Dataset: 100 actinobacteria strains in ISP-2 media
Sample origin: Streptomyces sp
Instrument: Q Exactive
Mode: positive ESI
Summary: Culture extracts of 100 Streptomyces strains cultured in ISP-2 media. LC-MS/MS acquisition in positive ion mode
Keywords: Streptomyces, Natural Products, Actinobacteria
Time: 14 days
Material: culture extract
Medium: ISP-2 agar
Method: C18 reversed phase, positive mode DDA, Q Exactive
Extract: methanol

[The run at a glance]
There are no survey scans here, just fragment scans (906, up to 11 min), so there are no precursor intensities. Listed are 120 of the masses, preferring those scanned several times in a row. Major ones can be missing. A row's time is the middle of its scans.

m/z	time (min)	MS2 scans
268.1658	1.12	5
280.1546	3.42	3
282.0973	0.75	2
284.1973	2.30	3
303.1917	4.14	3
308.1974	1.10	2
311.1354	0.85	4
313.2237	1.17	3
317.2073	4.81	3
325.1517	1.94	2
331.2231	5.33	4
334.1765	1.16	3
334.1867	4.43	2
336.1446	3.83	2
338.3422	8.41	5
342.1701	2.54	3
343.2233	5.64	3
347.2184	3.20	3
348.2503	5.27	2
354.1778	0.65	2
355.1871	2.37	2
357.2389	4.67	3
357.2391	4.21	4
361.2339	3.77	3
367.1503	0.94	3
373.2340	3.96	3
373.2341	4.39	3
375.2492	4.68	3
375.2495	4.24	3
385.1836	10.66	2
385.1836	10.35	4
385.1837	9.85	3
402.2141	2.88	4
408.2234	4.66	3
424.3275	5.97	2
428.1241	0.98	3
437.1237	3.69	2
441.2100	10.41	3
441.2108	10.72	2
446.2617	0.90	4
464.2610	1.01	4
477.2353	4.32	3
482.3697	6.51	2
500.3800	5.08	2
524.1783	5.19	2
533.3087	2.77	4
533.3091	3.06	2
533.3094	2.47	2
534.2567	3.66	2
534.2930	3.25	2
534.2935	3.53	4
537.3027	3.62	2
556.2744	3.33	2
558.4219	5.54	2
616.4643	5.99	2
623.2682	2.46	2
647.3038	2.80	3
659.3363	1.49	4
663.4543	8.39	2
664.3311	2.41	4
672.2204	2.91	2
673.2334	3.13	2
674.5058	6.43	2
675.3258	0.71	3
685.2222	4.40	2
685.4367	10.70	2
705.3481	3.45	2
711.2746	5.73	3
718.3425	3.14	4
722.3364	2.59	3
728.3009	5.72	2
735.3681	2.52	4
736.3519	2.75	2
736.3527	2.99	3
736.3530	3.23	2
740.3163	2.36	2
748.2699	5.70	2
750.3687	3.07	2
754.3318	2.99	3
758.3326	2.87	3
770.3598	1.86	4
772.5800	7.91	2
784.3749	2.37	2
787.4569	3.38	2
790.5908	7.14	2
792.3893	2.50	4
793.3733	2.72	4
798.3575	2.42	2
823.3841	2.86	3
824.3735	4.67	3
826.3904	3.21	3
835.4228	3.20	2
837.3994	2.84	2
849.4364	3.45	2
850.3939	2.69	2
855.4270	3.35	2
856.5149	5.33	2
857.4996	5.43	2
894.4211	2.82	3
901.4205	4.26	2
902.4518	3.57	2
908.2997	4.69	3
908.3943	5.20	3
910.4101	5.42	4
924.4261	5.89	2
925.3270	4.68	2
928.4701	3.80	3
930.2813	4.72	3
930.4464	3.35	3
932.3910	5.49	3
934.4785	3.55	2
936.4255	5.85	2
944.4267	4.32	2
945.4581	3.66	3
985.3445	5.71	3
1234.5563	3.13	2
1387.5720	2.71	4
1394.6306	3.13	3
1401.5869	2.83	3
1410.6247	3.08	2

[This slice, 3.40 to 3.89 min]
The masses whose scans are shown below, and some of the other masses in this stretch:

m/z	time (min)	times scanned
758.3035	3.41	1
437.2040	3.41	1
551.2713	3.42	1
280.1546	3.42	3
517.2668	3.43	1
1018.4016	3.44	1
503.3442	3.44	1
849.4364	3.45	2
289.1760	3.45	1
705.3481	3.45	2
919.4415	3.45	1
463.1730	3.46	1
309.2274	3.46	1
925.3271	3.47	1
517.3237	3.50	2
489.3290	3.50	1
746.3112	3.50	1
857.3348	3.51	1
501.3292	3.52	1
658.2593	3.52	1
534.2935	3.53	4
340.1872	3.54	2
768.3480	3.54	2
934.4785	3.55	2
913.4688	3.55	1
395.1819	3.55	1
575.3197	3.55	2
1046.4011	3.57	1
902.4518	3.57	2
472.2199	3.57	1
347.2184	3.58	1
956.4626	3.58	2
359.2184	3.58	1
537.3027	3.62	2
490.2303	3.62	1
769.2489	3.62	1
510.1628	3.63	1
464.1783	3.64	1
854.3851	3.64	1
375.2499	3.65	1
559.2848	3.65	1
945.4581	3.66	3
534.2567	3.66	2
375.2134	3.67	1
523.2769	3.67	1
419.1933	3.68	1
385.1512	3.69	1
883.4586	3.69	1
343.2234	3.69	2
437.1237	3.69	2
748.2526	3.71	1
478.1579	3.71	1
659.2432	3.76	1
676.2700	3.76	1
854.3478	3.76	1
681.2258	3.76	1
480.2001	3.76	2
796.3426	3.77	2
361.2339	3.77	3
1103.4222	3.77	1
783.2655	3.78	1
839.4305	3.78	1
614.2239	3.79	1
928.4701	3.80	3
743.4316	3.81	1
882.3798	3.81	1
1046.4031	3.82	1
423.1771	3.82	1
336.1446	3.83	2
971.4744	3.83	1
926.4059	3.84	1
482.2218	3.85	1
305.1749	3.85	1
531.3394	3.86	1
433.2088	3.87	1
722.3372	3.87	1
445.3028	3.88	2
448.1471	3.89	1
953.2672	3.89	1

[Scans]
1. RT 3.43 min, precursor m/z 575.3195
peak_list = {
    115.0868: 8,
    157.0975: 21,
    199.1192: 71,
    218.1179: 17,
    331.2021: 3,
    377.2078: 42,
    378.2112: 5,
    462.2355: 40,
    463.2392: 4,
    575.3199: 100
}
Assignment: Ion formula probably C28H43N6O7+. This ion alone may not settle the call.
Peak formulas, by exact mass:
- 115.0868: C5H11N2O+
- 157.0975: C7H13N2O2+
- 199.1192: C8H15N4O2+
- 218.1179: C13H16NO2+
- 331.2021: C19H27N2O3+
- 377.2078: C20H29N2O5+
- 462.2355: C22H32N5O6+
- 575.3199: precursor

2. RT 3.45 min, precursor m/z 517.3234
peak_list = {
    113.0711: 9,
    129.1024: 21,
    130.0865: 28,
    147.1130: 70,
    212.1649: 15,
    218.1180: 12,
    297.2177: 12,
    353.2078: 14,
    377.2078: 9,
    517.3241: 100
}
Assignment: C24H45N4O8+; most likely C24H44N4O8 as [M+H]+. No structure assigned. Class: Carboxylic acids and derivatives.
Peak formulas, by exact mass:
- 113.0711: C5H9N2O+
- 129.1024: C6H13N2O+
- 130.0865: C6H12NO2+
- 147.1130: C6H15N2O2+
- 212.1649: C12H22NO2+
- 218.1180: C13H16NO2+
- 297.2177: C16H29N2O3+
- 353.2078: C18H29N2O5+
- 517.3241: precursor

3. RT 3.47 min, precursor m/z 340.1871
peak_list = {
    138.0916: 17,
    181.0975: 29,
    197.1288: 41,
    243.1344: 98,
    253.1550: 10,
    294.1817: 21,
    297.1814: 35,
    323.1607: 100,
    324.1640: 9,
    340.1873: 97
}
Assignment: The ion is C16H26N3O5+.
Peak formulas, by exact mass:
- 138.0916: C8H12NO+
- 181.0975: C9H13N2O2+
- 197.1288: C10H17N2O2+
- 243.1344: C11H19N2O4+ (C5H7NO lost)
- 253.1550: C13H21N2O3+ (C3H5NO2 lost)
- 294.1817: C15H24N3O3+ (CH2O2 lost)
- 297.1814: C15H25N2O4+ (HNCO lost)
- 323.1607: C16H23N2O5+ (NH3 lost)
- 340.1873: precursor

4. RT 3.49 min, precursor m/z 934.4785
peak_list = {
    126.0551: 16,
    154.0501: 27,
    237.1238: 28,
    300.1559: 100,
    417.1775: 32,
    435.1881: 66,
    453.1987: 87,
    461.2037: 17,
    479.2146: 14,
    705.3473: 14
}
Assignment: Low-mass fragments fit 154.0501 C7H8NO3+, 126.0551 C6H8NO2+. Formula: undetermined. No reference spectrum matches.

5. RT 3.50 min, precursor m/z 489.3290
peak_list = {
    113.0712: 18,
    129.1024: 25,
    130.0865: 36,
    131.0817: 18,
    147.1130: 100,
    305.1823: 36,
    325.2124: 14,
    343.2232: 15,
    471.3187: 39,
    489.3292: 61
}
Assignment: Mass differences fit H2O to 471.3187. Low-mass fragments fit 147.1130 C6H15N2O2+, 131.0817 C5H11N2O2+, 130.0865 C6H12NO2+, 129.1024 C6H13N2O+, 113.0712 C5H9N2O+. Candidate ion formulas, none certain: C23H45N4O7+ 0.37. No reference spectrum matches.

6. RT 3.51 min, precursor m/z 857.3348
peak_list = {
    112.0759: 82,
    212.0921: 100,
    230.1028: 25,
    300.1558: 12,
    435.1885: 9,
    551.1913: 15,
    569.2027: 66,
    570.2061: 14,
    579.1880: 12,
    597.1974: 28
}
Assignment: Low-mass fragments fit 112.0759 C6H10NO+. Formula: undetermined. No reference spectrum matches.

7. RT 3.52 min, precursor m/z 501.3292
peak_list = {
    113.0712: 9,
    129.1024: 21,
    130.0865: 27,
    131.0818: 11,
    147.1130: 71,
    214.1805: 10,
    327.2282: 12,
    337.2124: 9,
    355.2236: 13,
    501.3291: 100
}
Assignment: Low-mass fragments fit 147.1130 C6H15N2O2+, 130.0865 C6H12NO2+, 129.1024 C6H13N2O+, 113.0712 C5H9N2O+. Candidate ion formulas, none certain: C24H45N4O7+ 0.30. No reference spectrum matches.

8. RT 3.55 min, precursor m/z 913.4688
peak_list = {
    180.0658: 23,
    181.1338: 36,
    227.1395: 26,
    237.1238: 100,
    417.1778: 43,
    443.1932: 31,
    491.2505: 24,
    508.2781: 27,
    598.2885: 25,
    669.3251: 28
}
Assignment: Formula: undetermined. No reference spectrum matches.

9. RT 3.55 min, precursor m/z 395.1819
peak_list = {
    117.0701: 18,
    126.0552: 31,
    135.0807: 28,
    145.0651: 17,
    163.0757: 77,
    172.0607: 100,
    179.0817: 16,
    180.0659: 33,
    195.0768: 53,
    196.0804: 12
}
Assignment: Candidate ion formulas, none certain: C19H27N2O7+ 0.72. If right, neutral C19H26N2O7, [M+H]+. Under C19H27N2O7+: fragments: 195.0768 C9H11N2O3+, 180.0659 C9H10NO3+, 179.0817 C9H11N2O2+, 172.0607 C7H10NO4+, 163.0757 C10H11O2+, 145.0651 C10H9O+, 135.0807 C9H11O+, 126.0552 C6H8NO2+, 117.0701 C9H9+. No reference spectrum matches.

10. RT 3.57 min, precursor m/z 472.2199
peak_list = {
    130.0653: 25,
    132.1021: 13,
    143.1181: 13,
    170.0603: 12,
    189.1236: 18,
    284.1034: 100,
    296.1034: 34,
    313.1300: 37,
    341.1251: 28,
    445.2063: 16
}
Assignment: C23H30N5O6+; most likely C23H29N5O6 as [M+H]+. No structure assigned.
Peak formulas, by exact mass:
- 130.0653: C9H8N+
- 132.1021: C6H14NO2+
- 143.1181: C7H15N2O+
- 170.0603: C11H8NO+
- 189.1236: C8H17N2O3+
- 284.1034: C15H14N3O3+
- 296.1034: C16H14N3O3+
- 313.1300: C16H17N4O3+
- 341.1251: C17H17N4O4+
- 445.2063: C22H29N4O6+ (HCN lost)

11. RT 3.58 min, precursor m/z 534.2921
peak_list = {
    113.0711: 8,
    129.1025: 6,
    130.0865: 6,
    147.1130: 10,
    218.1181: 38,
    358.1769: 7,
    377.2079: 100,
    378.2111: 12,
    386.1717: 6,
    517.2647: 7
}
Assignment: C26H40N5O7+; most likely C26H39N5O7 as [M+H]+. No structure assigned. Class: Carboxylic acids and derivatives.
Peak formulas, by exact mass:
- 113.0711: C5H9N2O+
- 129.1025: C6H13N2O+
- 130.0865: C6H12NO2+
- 147.1130: C6H15N2O2+
- 218.1181: C13H16NO2+
- 358.1769: C19H24N3O4+
- 377.2079: C20H29N2O5+
- 386.1717: C20H24N3O5+
- 517.2647: C26H37N4O7+ (NH3 lost)

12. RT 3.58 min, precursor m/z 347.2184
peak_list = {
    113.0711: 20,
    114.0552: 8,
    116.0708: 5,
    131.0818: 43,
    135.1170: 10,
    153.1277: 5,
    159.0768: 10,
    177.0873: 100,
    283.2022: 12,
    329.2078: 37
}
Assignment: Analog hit: 3-hydroxydecanoyl threonine | CCCCCCCC(O)CC(=O)NC(C(=O)O)C(C)O | [M+H]+ | delta +57.0215 | +C2H3NO. So [M+H]+ of C16H30N2O6. The scaffold is a hypothesis.
Peak formulas, by exact mass:
- 113.0711: C5H9N2O+
- 114.0552: C5H8NO2+
- 131.0818: C5H11N2O2+
- 135.1170: C10H15+
- 153.1277: C10H17O+
- 159.0768: C6H11N2O3+
- 177.0873: C6H13N2O4+
- 283.2022: C15H27N2O3+ (CH2O2 + H2O lost)
- 329.2078: C16H29N2O5+ (H2O lost)

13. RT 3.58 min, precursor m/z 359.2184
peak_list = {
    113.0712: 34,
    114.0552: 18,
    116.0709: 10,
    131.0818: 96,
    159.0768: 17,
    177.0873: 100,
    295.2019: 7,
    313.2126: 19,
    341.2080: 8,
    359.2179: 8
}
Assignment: C17H31N2O6+; most likely C17H30N2O6 as [M+H]+. No structure assigned. Class: Carboxylic acids and derivatives.
Peak formulas, by exact mass:
- 113.0712: C5H9N2O+
- 114.0552: C5H8NO2+
- 116.0709: C5H10NO2+
- 131.0818: C5H11N2O2+
- 159.0768: C6H11N2O3+
- 177.0873: C6H13N2O4+
- 295.2019: C16H27N2O3+ (CH2O2 + H2O lost)
- 313.2126: C16H29N2O4+ (CH2O2 lost)
- 341.2080: C17H29N2O5+ (H2O lost)
- 359.2179: precursor

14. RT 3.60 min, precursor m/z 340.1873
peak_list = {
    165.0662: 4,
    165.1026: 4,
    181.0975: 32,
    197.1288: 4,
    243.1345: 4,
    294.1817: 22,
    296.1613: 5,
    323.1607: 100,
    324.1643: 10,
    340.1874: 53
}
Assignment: C16H26N3O5+; most likely C16H25N3O5 as [M+H]+. No structure assigned.
Peak formulas, by exact mass:
- 165.0662: C8H9N2O2+
- 165.1026: C9H13N2O+
- 181.0975: C9H13N2O2+
- 197.1288: C10H17N2O2+
- 243.1345: C11H19N2O4+ (C5H7NO lost)
- 294.1817: C15H24N3O3+ (CH2O2 lost)
- 296.1613: C14H22N3O4+ (C2H4O lost)
- 323.1607: C16H23N2O5+ (NH3 lost)
- 340.1874: precursor

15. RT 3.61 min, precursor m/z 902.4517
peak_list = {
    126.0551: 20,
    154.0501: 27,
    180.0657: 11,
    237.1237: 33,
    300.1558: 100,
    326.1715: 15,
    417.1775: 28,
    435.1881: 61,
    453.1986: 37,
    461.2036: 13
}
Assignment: Low-mass fragments fit 154.0501 C7H8NO3+, 126.0551 C6H8NO2+. Formula: undetermined. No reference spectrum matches.

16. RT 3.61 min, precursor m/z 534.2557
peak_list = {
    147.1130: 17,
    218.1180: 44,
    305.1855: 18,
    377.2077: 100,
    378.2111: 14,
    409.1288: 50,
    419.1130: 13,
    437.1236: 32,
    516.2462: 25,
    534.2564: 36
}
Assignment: Mass differences fit H2O to 516.2462. Low-mass fragments fit 147.1130 C6H15N2O2+. Candidate ion formulas, none certain: C25H36N5O8+ 0.22. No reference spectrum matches.

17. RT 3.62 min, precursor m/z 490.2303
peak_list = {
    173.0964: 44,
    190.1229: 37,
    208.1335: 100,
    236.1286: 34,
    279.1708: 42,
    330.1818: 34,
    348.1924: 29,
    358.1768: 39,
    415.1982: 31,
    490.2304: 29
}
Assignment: Ion formula probably C23H32N5O7+.
Peak formulas, by exact mass:
- 173.0964: C12H13O+
- 190.1229: C12H16NO+
- 208.1335: C12H18NO2+
- 236.1286: C13H18NO3+
- 279.1708: C15H23N2O3+
- 330.1818: C18H24N3O3+
- 348.1924: C18H26N3O4+
- 358.1768: C19H24N3O4+
- 415.1982: C21H27N4O5+ (C2H5NO2 lost)
- 490.2304: precursor

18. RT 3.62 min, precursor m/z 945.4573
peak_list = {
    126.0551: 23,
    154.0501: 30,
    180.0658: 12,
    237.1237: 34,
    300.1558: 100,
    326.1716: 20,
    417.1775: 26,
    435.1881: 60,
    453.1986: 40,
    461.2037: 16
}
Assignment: Low-mass fragments fit 154.0501 C7H8NO3+, 126.0551 C6H8NO2+. Formula: undetermined. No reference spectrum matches.

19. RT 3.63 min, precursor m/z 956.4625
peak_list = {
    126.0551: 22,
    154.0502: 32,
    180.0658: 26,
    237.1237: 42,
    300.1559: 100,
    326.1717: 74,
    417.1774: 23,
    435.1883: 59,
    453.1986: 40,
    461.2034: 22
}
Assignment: Low-mass fragments fit 154.0502 C7H8NO3+, 126.0551 C6H8NO2+. Formula: undetermined. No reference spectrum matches.

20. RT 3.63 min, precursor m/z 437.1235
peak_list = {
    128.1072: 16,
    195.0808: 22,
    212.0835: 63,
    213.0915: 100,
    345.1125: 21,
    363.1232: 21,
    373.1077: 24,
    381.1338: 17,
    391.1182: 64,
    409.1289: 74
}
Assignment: Ion formula probably C24H21O8+.
Peak formulas, by exact mass:
- 195.0808: C14H11O+
- 212.0835: C14H12O2+•
- 213.0915: C14H13O2+
- 345.1125: C22H17O4+ (C2H4O4 lost)
- 363.1232: C22H19O5+ (C2H2O3 lost)
- 373.1077: C23H17O5+ (CH2O2 + H2O lost)
- 381.1338: C22H21O6+ (C2O2 lost)
- 391.1182: C23H19O6+ (CH2O2 lost)
- 409.1289: C23H21O7+ (CO lost)

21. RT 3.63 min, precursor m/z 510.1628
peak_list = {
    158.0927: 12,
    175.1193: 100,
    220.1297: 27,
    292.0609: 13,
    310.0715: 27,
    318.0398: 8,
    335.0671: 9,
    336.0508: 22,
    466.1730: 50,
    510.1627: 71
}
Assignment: Mass differences fit CO2 to 466.1730. Formula: undetermined. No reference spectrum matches.

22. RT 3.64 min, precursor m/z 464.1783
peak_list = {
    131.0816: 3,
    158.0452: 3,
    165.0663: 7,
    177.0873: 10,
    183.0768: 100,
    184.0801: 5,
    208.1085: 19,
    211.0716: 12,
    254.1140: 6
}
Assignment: Formula: undetermined. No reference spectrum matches.

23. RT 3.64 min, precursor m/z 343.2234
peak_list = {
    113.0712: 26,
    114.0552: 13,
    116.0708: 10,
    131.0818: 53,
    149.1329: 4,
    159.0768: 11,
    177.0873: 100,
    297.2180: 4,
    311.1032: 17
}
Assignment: C17H31N2O5+; most likely C17H30N2O5 as [M+H]+. No structure assigned. Class: Carboxylic acids and derivatives.
Peak formulas, by exact mass:
- 113.0712: C5H9N2O+
- 114.0552: C5H8NO2+
- 116.0708: C5H10NO2+
- 131.0818: C5H11N2O2+
- 159.0768: C6H11N2O3+
- 177.0873: C6H13N2O4+
- 297.2180: C16H29N2O3+ (CH2O2 lost)

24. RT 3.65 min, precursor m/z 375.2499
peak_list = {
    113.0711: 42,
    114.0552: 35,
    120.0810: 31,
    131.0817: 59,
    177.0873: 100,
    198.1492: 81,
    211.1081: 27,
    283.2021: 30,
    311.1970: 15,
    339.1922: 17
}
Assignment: Ion formula probably C18H35N2O6+. Class: Carboxylic acids and derivatives.
Peak formulas, by exact mass:
- 113.0711: C5H9N2O+
- 114.0552: C5H8NO2+
- 120.0810: C8H10N+
- 131.0817: C5H11N2O2+
- 177.0873: C6H13N2O4+
- 198.1492: C11H20NO2+
- 283.2021: C15H27N2O3+ (C3H8O3 lost)
- 311.1970: C16H27N2O4+

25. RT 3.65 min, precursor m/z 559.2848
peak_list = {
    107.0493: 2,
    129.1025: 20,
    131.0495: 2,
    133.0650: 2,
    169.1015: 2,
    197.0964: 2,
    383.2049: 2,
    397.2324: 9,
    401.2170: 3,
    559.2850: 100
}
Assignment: Mass differences fit C6H10O5 to 397.2324. Low-mass fragments fit 169.1015 C13H13+, 129.1025 C6H13N2O+, 107.0493 C7H7O+. Candidate ion formulas, none certain: C30H43N2O6S+ 0.14. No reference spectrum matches.

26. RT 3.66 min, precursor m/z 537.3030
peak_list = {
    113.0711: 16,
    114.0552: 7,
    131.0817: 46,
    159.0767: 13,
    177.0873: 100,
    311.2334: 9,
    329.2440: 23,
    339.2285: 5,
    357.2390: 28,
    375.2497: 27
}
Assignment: Mass differences fit C6H10O5 to 375.2497, C6H12O6 to 357.2390. Low-mass fragments fit 131.0817 C5H11N2O2+, 114.0552 C5H8NO2+, 113.0711 C5H9N2O+. Formula: undetermined. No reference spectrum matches.

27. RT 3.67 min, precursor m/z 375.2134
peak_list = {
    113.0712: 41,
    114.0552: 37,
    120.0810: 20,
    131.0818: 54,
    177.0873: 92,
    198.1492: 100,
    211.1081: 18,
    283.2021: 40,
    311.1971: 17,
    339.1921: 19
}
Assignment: Ion formula probably C17H31N2O7+.
Peak formulas, by exact mass:
- 113.0712: C5H9N2O+
- 114.0552: C5H8NO2+
- 120.0810: C8H10N+
- 131.0818: C5H11N2O2+
- 177.0873: C6H13N2O4+
- 198.1492: C11H20NO2+
- 211.1081: C10H15N2O3+
- 283.2021: C15H27N2O3+ (C2H4O4 lost)
- 311.1971: C16H27N2O4+ (CH2O2 + H2O lost)
- 339.1921: C17H27N2O5+ (2 H2O lost)

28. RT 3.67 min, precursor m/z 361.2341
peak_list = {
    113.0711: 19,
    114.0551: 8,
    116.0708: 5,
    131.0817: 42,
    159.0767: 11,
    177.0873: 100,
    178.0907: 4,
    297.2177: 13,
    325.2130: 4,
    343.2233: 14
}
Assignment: Level 3: related to the [M+H]+ ion of 3-hydroxyundecanoyl glutamic acid, CCCCCCCCC(O)CC(=O)NC(CCC(=O)O)C(=O)O, with +CH3N (+29.0265 Da). Ion C17H33N2O6+, neutral C17H32N2O6. The formula is firmer than the structure.
Peak formulas, by exact mass:
- 113.0711: C5H9N2O+
- 114.0551: C5H8NO2+
- 131.0817: C5H11N2O2+
- 159.0767: C6H11N2O3+
- 177.0873: C6H13N2O4+
- 325.2130: C17H29N2O4+ (2 H2O lost)
- 343.2233: C17H31N2O5+ (H2O lost)

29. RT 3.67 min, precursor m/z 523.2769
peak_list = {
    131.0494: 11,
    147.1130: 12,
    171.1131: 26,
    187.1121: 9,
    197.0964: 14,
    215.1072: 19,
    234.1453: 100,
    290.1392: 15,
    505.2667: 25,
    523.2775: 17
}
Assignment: Ion formula probably C25H39N4O8+.
Peak formulas, by exact mass:
- 131.0494: C9H7O+
- 147.1130: C6H15N2O2+
- 171.1131: C8H15N2O2+
- 187.1121: C13H15O+
- 197.0964: C14H13O+
- 215.1072: C14H15O2+
- 234.1453: C9H20N3O4+
- 290.1392: C16H20NO4+
- 505.2667: C25H37N4O7+ (H2O lost)
- 523.2775: precursor

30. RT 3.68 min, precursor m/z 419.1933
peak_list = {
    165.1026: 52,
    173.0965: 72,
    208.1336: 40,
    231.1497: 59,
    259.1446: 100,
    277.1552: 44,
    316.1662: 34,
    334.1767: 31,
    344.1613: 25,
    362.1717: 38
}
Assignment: Mass differences fit C2H5NO2 to 344.1613. Candidate ion formulas, none certain: C20H27N4O6+ 0.58. If right, neutral C20H26N4O6, [M+H]+. Under C20H27N4O6+: assigned product ions: 362.1717 C18H24N3O5+, 344.1613 C18H22N3O4+, 334.1767 C17H24N3O4+, 316.1662 C17H22N3O3+, 277.1552 C15H21N2O3+, 259.1446 C15H19N2O2+, 231.1497 C14H19N2O+, 208.1336 C12H18NO2+, 173.0965 C12H13O+, 165.1026 C9H13N2O+. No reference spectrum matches.

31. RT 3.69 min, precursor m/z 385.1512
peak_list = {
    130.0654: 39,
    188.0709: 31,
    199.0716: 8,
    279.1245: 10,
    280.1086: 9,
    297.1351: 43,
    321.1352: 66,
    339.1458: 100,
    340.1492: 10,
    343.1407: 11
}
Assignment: C19H21N4O5+; most likely C19H20N4O5 as [M+H]+. No structure assigned.
Peak formulas, by exact mass:
- 130.0654: C9H8N+
- 188.0709: C11H10NO2+
- 199.0716: C8H11N2O4+
- 279.1245: C16H15N4O+
- 280.1086: C16H14N3O2+
- 297.1351: C16H17N4O2+ (C3H4O3 lost)
- 321.1352: C18H17N4O2+ (CH2O2 + H2O lost)
- 339.1458: C18H19N4O3+ (CH2O2 lost)
- 343.1407: C17H19N4O4+ (C2H2O lost)

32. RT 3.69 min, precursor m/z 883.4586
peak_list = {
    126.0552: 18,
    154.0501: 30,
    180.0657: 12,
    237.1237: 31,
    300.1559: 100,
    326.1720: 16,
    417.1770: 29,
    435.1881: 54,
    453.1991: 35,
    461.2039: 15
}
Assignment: Low-mass fragments fit 154.0501 C7H8NO3+, 126.0552 C6H8NO2+. Formula: undetermined. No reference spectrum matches.

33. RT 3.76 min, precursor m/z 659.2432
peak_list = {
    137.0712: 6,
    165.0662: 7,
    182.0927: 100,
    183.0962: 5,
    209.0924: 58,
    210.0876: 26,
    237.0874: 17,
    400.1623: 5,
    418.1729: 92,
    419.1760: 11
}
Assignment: Ion formula probably C32H39N2O13+. This ion alone may not settle the call.
Peak formulas, by exact mass:
- 137.0712: C7H9N2O+
- 165.0662: C8H9N2O2+
- 209.0924: C10H13N2O3+
- 210.0876: C11H14O4+•
- 237.0874: C11H13N2O4+

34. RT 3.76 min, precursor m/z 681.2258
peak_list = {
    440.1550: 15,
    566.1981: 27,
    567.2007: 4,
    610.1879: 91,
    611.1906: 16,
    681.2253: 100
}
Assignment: Candidate ion formulas, none certain: C32H38N2NaO13+ 0.17. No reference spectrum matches.

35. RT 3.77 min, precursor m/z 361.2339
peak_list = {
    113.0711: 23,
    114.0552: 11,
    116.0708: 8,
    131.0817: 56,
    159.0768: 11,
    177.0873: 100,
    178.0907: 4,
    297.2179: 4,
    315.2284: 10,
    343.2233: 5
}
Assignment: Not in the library, but it fragments like 3-hydroxyundecanoyl glutamic acid (CCCCCCCCC(O)CC(=O)NC(CCC(=O)O)C(=O)O) offset by +29.0265 = +CH3N. Likely C17H32N2O6, observed as [M+H]+. The link is tentative.
Peak formulas, by exact mass:
- 113.0711: C5H9N2O+
- 114.0552: C5H8NO2+
- 131.0817: C5H11N2O2+
- 159.0768: C6H11N2O3+
- 177.0873: C6H13N2O4+
- 315.2284: C16H31N2O4+ (CH2O2 lost)
- 343.2233: C17H31N2O5+ (H2O lost)

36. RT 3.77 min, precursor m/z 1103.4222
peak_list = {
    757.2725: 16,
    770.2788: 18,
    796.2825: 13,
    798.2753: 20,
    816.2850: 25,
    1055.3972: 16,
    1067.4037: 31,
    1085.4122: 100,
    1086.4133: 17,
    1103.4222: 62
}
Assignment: Mass differences fit H2O to 1085.4122, 2 H2O to 1067.4037. Formula: undetermined. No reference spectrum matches.

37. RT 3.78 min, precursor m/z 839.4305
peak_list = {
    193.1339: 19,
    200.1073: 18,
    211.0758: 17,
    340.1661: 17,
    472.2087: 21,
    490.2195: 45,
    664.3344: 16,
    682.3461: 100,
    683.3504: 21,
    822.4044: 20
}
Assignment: Mass differences fit NH3 to 822.4044. Formula: undetermined. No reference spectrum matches.

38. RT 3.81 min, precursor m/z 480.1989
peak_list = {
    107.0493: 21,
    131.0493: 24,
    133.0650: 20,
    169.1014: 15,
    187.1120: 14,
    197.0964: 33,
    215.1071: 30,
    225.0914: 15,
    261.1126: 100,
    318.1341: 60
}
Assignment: Low-mass fragments fit 169.1014 C13H13+, 107.0493 C7H7O+. Candidate ion formulas, none certain: C22H30N3O9+ 0.18. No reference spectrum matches.

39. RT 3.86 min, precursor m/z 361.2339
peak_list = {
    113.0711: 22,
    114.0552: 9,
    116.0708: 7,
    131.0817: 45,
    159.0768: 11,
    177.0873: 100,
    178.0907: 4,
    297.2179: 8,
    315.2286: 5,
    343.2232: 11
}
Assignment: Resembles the [M+H]+ spectrum of 3-hydroxyundecanoyl glutamic acid (CCCCCCCCC(O)CC(=O)NC(CCC(=O)O)C(=O)O, m/z 332.2068); the precursor differs by +CH3N. So [M+H]+ of C17H32N2O6. The link is tentative.
Peak formulas, by exact mass:
- 113.0711: C5H9N2O+
- 114.0552: C5H8NO2+
- 131.0817: C5H11N2O2+
- 159.0768: C6H11N2O3+
- 177.0873: C6H13N2O4+
- 315.2286: C16H31N2O4+ (CH2O2 lost)
- 343.2232: C17H31N2O5+ (H2O lost)

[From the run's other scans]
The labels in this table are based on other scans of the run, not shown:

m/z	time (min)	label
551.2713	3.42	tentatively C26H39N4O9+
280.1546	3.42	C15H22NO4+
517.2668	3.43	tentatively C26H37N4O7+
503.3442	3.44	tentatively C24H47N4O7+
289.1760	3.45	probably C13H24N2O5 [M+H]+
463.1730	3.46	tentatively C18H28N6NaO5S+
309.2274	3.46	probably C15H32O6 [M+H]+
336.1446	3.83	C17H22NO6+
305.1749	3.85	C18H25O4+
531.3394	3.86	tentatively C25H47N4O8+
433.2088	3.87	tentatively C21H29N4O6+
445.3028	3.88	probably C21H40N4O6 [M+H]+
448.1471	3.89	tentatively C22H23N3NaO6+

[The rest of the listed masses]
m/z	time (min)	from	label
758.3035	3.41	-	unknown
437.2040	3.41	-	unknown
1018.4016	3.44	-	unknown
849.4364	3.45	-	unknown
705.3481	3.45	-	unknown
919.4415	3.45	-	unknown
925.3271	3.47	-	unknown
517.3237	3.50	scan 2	probably C24H44N4O8 [M+H]+
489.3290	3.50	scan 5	unknown
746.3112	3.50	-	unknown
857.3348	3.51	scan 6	unknown
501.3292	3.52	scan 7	unknown
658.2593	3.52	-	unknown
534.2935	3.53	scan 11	probably C26H39N5O7 [M+H]+
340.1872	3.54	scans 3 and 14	probably C16H25N3O5 [M+H]+
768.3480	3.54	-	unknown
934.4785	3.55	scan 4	unknown
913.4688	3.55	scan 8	unknown
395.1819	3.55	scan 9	unknown
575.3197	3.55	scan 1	tentatively C28H43N6O7+
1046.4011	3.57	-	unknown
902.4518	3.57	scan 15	unknown
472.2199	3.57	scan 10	probably C23H29N5O6 [M+H]+
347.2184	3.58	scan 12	probably C16H30N2O6 [M+H]+
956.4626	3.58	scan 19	unknown
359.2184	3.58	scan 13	probably C17H30N2O6 [M+H]+
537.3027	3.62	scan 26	unknown
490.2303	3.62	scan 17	tentatively C23H32N5O7+
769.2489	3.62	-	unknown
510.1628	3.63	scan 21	unknown
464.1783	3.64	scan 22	unknown
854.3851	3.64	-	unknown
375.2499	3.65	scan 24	tentatively C18H35N2O6+
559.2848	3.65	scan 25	unknown
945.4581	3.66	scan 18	unknown
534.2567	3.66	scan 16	unknown
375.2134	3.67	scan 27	tentatively C17H31N2O7+
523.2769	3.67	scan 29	tentatively C25H39N4O8+
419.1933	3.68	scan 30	unknown
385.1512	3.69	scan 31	probably C19H20N4O5 [M+H]+
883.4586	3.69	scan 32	unknown
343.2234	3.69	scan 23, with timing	probably [M+H-H2O]+ of the molecule that gives 361.2339 (C17H32N2O6)
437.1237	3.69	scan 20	tentatively C24H21O8+
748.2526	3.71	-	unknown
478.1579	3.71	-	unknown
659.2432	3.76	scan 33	tentatively C32H39N2O13+
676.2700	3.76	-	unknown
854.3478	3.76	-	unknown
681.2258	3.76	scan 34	unknown
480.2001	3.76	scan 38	unknown
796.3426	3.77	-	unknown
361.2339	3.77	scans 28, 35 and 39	probably C17H32N2O6 [M+H]+
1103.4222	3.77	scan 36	unknown
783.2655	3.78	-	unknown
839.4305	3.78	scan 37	unknown
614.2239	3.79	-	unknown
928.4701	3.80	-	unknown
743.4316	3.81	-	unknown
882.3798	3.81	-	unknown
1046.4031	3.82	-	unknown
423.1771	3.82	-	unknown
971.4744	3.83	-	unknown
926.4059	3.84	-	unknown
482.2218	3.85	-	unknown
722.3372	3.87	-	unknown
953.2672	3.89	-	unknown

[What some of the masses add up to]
- At 3.77 min, 2 masses probably come from one molecule, C17H32N2O6: 361.2339 [M+H]+ and 343.2234 [M+H-H2O]+.